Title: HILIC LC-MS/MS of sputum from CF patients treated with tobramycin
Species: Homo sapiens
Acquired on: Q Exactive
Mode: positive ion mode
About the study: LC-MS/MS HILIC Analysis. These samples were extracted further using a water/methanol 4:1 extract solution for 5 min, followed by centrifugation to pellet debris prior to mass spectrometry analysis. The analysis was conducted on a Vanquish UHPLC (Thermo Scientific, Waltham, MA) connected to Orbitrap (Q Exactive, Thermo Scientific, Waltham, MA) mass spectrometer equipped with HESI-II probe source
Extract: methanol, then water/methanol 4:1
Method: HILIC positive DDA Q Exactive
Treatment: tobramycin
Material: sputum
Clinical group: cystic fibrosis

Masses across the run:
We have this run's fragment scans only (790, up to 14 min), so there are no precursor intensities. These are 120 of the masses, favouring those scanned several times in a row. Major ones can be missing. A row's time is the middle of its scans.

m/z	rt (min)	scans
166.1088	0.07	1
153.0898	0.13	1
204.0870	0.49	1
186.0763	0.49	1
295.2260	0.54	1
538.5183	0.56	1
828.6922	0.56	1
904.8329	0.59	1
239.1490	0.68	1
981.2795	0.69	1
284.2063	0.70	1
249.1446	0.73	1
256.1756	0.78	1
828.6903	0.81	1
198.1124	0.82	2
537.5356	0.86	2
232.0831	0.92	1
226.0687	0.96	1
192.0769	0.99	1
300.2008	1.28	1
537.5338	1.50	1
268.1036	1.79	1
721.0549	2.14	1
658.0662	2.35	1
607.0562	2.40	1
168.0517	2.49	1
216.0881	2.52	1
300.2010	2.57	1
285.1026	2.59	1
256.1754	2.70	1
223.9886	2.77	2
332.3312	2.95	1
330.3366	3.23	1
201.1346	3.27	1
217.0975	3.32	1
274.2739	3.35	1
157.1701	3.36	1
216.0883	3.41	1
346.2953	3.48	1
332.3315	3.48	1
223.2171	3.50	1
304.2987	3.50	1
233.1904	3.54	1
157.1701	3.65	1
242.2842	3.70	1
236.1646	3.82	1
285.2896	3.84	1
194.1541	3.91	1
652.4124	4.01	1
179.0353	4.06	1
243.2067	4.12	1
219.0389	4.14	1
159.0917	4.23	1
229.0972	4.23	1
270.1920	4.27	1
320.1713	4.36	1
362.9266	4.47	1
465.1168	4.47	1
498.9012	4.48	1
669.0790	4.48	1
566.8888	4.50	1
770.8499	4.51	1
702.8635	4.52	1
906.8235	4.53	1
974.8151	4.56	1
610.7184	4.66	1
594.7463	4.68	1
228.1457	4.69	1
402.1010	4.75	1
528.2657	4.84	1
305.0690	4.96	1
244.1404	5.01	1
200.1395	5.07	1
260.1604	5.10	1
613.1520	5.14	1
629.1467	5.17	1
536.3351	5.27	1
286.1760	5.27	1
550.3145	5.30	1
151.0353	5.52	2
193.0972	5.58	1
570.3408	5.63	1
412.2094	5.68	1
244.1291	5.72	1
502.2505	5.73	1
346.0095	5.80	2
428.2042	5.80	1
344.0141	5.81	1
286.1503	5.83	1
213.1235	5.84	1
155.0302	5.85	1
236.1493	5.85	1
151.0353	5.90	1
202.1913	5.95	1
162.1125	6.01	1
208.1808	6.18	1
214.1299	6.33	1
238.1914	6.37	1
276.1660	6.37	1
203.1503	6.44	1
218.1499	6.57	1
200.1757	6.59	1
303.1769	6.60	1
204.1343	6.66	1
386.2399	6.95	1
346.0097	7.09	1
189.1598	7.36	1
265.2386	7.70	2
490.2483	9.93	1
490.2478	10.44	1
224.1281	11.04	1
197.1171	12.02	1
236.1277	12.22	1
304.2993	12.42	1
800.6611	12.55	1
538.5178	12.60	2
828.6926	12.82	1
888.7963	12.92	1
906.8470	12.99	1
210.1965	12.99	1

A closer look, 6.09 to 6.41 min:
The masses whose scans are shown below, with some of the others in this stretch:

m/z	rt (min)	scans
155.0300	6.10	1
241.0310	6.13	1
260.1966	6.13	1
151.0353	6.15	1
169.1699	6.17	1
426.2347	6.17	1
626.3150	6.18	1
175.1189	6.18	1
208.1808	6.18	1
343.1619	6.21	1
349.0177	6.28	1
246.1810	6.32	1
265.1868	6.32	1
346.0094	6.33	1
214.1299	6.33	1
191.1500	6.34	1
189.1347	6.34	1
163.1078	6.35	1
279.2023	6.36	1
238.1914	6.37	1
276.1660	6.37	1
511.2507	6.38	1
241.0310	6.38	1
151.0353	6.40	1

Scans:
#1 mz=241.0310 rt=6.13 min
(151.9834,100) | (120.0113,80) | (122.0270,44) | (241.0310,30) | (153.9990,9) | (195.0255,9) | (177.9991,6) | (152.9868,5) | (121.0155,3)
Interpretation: [M+H]+ of Cystine (C6H12N2O4S2); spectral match. NC(CSSCC(N)C(=O)O)C(=O)O. Compound class: Organic acids and derivatives / Carboxylic acids and derivatives.
Peaks: 120.0113: C3H6NO2S+; 122.0270: C3H8NO2S+; 151.9834: C3H6NO2S2+; 153.9990: C3H8NO2S2+; 177.9991: C5H8NO2S2+; 195.0255: C5H11N2O2S2+; 241.0310: C6H13N2O4S2+ precursor

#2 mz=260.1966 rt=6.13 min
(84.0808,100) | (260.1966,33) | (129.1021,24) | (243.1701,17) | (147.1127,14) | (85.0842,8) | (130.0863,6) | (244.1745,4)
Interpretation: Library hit: H-Lys-Leu-OH; C12H25N3O3; [M+H]+; CC(C)CC(NC(=O)C(N)CCCCN)C(=O)O. A positional isomer or stereoisomer could give the same spectrum. Compound class: Organic acids and derivatives / Carboxylic acids and derivatives.
Peaks: 84.0808: C5H10N+; 129.1021: C6H13N2O+; 130.0863: C6H12NO2+; 147.1127: C6H15N2O2+; 243.1701: C12H23N2O3+; 260.1966: C12H26N3O3+ precursor

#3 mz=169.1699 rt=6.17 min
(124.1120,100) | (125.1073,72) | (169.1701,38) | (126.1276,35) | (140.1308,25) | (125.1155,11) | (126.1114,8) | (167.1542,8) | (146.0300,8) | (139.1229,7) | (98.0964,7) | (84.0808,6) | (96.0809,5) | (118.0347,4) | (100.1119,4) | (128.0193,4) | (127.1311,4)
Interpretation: Ion C10H21N2+, likely [M+H]+ of C10H20N2; structure open. Estimated probability 0.88.
Peaks: 84.0808: C5H10N+; 96.0809: C6H10N+; 98.0964: C6H12N+; 100.1119: C6H14N+; 124.1120: C8H14N+; 125.1073: C7H13N2+; 126.1276: C8H16N+; 139.1229: C8H15N2+; 169.1701: C10H21N2+ precursor

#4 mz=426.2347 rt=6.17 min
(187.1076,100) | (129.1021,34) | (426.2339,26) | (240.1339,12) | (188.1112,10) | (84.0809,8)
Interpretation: Ion C19H32N5O6+, likely [M+H]+ of C19H31N5O6; structure open. Estimated probability 0.97.
Peaks: 84.0809: C5H10N+; 129.1021: C6H13N2O+; 187.1076: C8H15N2O3+; 240.1339: C11H18N3O3+; 426.2339: C19H32N5O6+ precursor
Possible structures for C19H31N5O6 [M+H]+ (probability): CC(NC(=O)C1CCCN1C(=O)C(CCCCN)NC(=O)C1CCC(=O)N1)C(=O)O (in silico): 20%; other: 80%

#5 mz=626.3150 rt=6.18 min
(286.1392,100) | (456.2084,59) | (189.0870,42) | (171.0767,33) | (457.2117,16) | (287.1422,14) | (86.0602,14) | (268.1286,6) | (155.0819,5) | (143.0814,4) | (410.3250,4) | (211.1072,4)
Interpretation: Best ion formula, uncertain: C27H44N7O10+. Estimated probability 0.66.
Peaks: 86.0602: C4H8NO+; 143.0814: C6H11N2O2+; 155.0819: C7H11N2O2+; 171.0767: C7H11N2O3+; 189.0870: C7H13N2O4+; 268.1286: C12H18N3O4+; 286.1392: C12H20N3O5+; 456.2084: C19H30N5O8+

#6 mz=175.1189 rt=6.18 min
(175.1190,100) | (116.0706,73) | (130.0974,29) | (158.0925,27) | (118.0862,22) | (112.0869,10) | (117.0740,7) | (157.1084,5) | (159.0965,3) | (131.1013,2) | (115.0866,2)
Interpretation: The ion is C6H15N4O2+. Estimated probability 1.00. Class: Carboxylic acids and derivatives.
Peaks: 112.0869: C5H10N3+; 116.0706: C5H10NO2+; 118.0862: C5H12NO2+; 130.0974: C5H12N3O+; 157.1084: C6H13N4O+; 158.0925: C6H12N3O2+; 175.1190: C6H15N4O2+ precursor

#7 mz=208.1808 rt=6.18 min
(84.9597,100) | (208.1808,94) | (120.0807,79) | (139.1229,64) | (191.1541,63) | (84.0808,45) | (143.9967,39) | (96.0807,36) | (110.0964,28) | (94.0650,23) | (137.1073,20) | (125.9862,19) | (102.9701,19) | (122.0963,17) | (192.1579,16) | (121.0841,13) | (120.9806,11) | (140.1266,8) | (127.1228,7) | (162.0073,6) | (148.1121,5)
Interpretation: Best ion formula, uncertain: C12H22N3+. This ion alone may not settle the call. Estimated probability 0.65.
Peaks: 84.0808: C5H10N+; 94.0650: C6H8N+; 96.0807: C6H10N+; 110.0964: C7H12N+; 120.0807: C8H10N+; 122.0963: C8H12N+; 127.1228: C7H15N2+; 137.1073: C8H13N2+; 139.1229: C8H15N2+; 148.1121: C10H14N+; 191.1541: C12H19N2+; 208.1808: C12H22N3+ precursor

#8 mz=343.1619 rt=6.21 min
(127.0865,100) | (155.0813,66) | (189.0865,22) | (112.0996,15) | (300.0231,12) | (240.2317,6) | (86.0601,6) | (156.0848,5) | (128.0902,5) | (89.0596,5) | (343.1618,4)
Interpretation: Ion C14H23N4O6+, likely [M+H]+ of C14H22N4O6; structure open. Estimated probability 0.84.
Peaks: 86.0601: C4H8NO+; 89.0596: C4H9O2+; 127.0865: C6H11N2O+; 155.0813: C7H11N2O2+; 189.0865: C7H13N2O4+; 343.1618: C14H23N4O6+ precursor
Possible structures for C14H22N4O6 [M+H]+ (probability): NCC(=O)N1CCCC1C(=O)N1CC(O)CC1C(=O)NCC(=O)O (in silico): 16%; NCC(=O)N1CCCC1C(=O)N1CCC(O)C1C(=O)NCC(=O)O (in silico): 4%; other: 80%

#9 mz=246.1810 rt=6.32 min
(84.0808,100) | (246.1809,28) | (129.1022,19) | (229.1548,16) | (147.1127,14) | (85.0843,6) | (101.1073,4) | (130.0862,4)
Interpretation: Ion C11H24N3O3+, likely [M+H]+ of C11H23N3O3; structure open. Estimated probability 0.98. Class: Carboxylic acids and derivatives.
Peaks: 84.0808: C5H10N+; 101.1073: C5H13N2+; 129.1022: C6H13N2O+; 130.0862: C6H12NO2+; 147.1127: C6H15N2O2+; 229.1548: C11H21N2O3+; 246.1809: C11H24N3O3+ precursor

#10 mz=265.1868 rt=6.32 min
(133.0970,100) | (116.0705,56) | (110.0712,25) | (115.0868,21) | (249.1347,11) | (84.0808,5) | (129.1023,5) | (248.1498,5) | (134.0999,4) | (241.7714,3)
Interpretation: The ion is C10H25N4O4+. Estimated probability 1.00. Class: Carboxylic acids and derivatives.
Peaks: 84.0808: C5H10N+; 110.0712: C5H8N3+; 115.0868: C5H11N2O+; 116.0705: C5H10NO2+; 129.1023: C6H13N2O+; 133.0970: C5H13N2O2+

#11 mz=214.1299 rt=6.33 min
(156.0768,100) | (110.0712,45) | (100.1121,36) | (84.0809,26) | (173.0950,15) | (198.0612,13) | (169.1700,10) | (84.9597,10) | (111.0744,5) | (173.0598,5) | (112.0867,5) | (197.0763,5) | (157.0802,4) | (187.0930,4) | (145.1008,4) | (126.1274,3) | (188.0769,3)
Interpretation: The ion is C8H16N5O2+. This ion alone may not settle the call. Estimated probability 0.92.
Peaks: 84.0809: C5H10N+; 100.1121: C6H14N+; 110.0712: C5H8N3+; 112.0867: C5H10N3+; 156.0768: C6H10N3O2+

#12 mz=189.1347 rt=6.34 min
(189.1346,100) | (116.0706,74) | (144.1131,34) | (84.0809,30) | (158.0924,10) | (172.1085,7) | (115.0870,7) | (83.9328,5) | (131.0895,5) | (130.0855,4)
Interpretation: Tentatively Targinine, CNC(=N)NCCCC(N)C(=O)O (C7H16N4O2, [M+H]+). Estimated probability 0.61. Class: Carboxylic acids and derivatives.
Peaks: 84.0809: C5H10N+; 115.0870: C5H11N2O+; 116.0706: C5H10NO2+; 130.0855: C6H12NO2+; 144.1131: C6H14N3O+; 158.0924: C6H12N3O2+; 172.1085: C7H14N3O2+; 189.1346: C7H17N4O2+ precursor
Possible structures for C7H16N4O2 [M+H]+ (probability): Targinine, CNC(=N)NCCCC(N)C(=O)O: 61%; other: 39%

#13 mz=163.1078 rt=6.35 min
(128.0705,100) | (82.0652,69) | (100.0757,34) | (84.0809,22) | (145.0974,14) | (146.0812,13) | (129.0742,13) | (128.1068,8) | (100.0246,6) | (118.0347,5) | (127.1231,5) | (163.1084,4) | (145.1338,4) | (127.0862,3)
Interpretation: Ion C6H15N2O3+, likely [M+H]+ of C6H14N2O3; structure open. Estimated probability 1.00. Class: Carboxylic acids and derivatives.
Peaks: 82.0652: C5H8N+; 84.0809: C5H10N+; 100.0757: C5H10NO+; 128.0705: C6H10NO2+; 145.0974: C6H13N2O2+; 146.0812: C6H12NO3+; 163.1084: C6H15N2O3+ precursor
Possible structures for C6H14N2O3 [M+H]+ (probability): 5-hydroxylysine, NCC(O)CCC(N)C(=O)O: 31%; 2,6-diamino-6-hydroxyhexanoic acid, NC(O)CCCC(N)C(=O)O: 15%; 3-hydroxylysine, NCCCC(O)C(N)C(=O)O: 4%; 2,5-diamino-2-hydroxyhexanoic acid, CC(N)CCC(N)(O)C(=O)O: 3%; other: 47%

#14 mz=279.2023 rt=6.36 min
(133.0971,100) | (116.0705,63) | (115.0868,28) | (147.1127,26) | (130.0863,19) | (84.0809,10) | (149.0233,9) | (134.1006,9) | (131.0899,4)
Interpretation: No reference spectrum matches. Tentative formulas, best first: C11H27N4O4+ 0.49. Fragments with one fitting formula: 147.1127 C6H15N2O2+, 133.0971 C5H13N2O2+, 130.0863 C6H12NO2+, 116.0705 C5H10NO2+, 115.0868 C5H11N2O+, 84.0809 C5H10N+.

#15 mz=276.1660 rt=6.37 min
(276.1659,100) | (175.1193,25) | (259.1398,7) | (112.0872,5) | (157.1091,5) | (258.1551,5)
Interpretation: Ion C10H22N5O4+, likely [M+H]+ of C10H21N5O4; structure open. Estimated probability 0.75. Class: Carboxylic acids and derivatives.
Peaks: 112.0872: C5H10N3+; 157.1091: C6H13N4O+; 175.1193: C6H15N4O2+; 258.1551: C10H20N5O3+; 259.1398: C10H19N4O4+; 276.1659: C10H22N5O4+ precursor
Possible structures for C10H21N5O4 [M+H]+ (probability): CC(O)C(N)C(=O)NC(CCCN=C(N)N)C(=O)O: 42%; Arginylthreonine, CC(O)C(NC(=O)C(N)CCCNC(=N)N)C(=O)O: 6%; other: 52%

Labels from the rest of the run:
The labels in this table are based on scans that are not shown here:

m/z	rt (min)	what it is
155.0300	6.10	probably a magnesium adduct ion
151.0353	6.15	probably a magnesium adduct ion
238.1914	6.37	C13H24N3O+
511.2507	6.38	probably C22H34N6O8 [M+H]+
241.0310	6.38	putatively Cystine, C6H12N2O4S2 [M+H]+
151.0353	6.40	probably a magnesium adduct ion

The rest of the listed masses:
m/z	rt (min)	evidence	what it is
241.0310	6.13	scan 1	putatively Cystine, C6H12N2O4S2 [M+H]+
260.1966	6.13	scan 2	putatively H-Lys-Leu-OH or an isomer, C12H25N3O3 [M+H]+
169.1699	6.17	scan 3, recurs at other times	probably C10H20N2 [M+H]+ (perhaps background, or a peak's tail)
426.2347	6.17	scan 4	probably C19H31N5O6 [M+H]+
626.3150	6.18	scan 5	tentatively C27H44N7O10+
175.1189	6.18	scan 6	C6H15N4O2+
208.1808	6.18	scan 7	tentatively C12H22N3+
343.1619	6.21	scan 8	probably C14H22N4O6 [M+H]+
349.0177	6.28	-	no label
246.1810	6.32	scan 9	probably C11H23N3O3 [M+H]+
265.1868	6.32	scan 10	C10H25N4O4+
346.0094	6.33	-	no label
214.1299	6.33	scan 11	probably C8H16N5O2+
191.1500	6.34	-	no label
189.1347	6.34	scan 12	tentatively Targinine, C7H16N4O2 [M+H]+
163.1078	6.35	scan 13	probably C6H14N2O3 [M+H]+
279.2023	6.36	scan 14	no label
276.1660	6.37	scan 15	probably C10H21N5O4 [M+H]+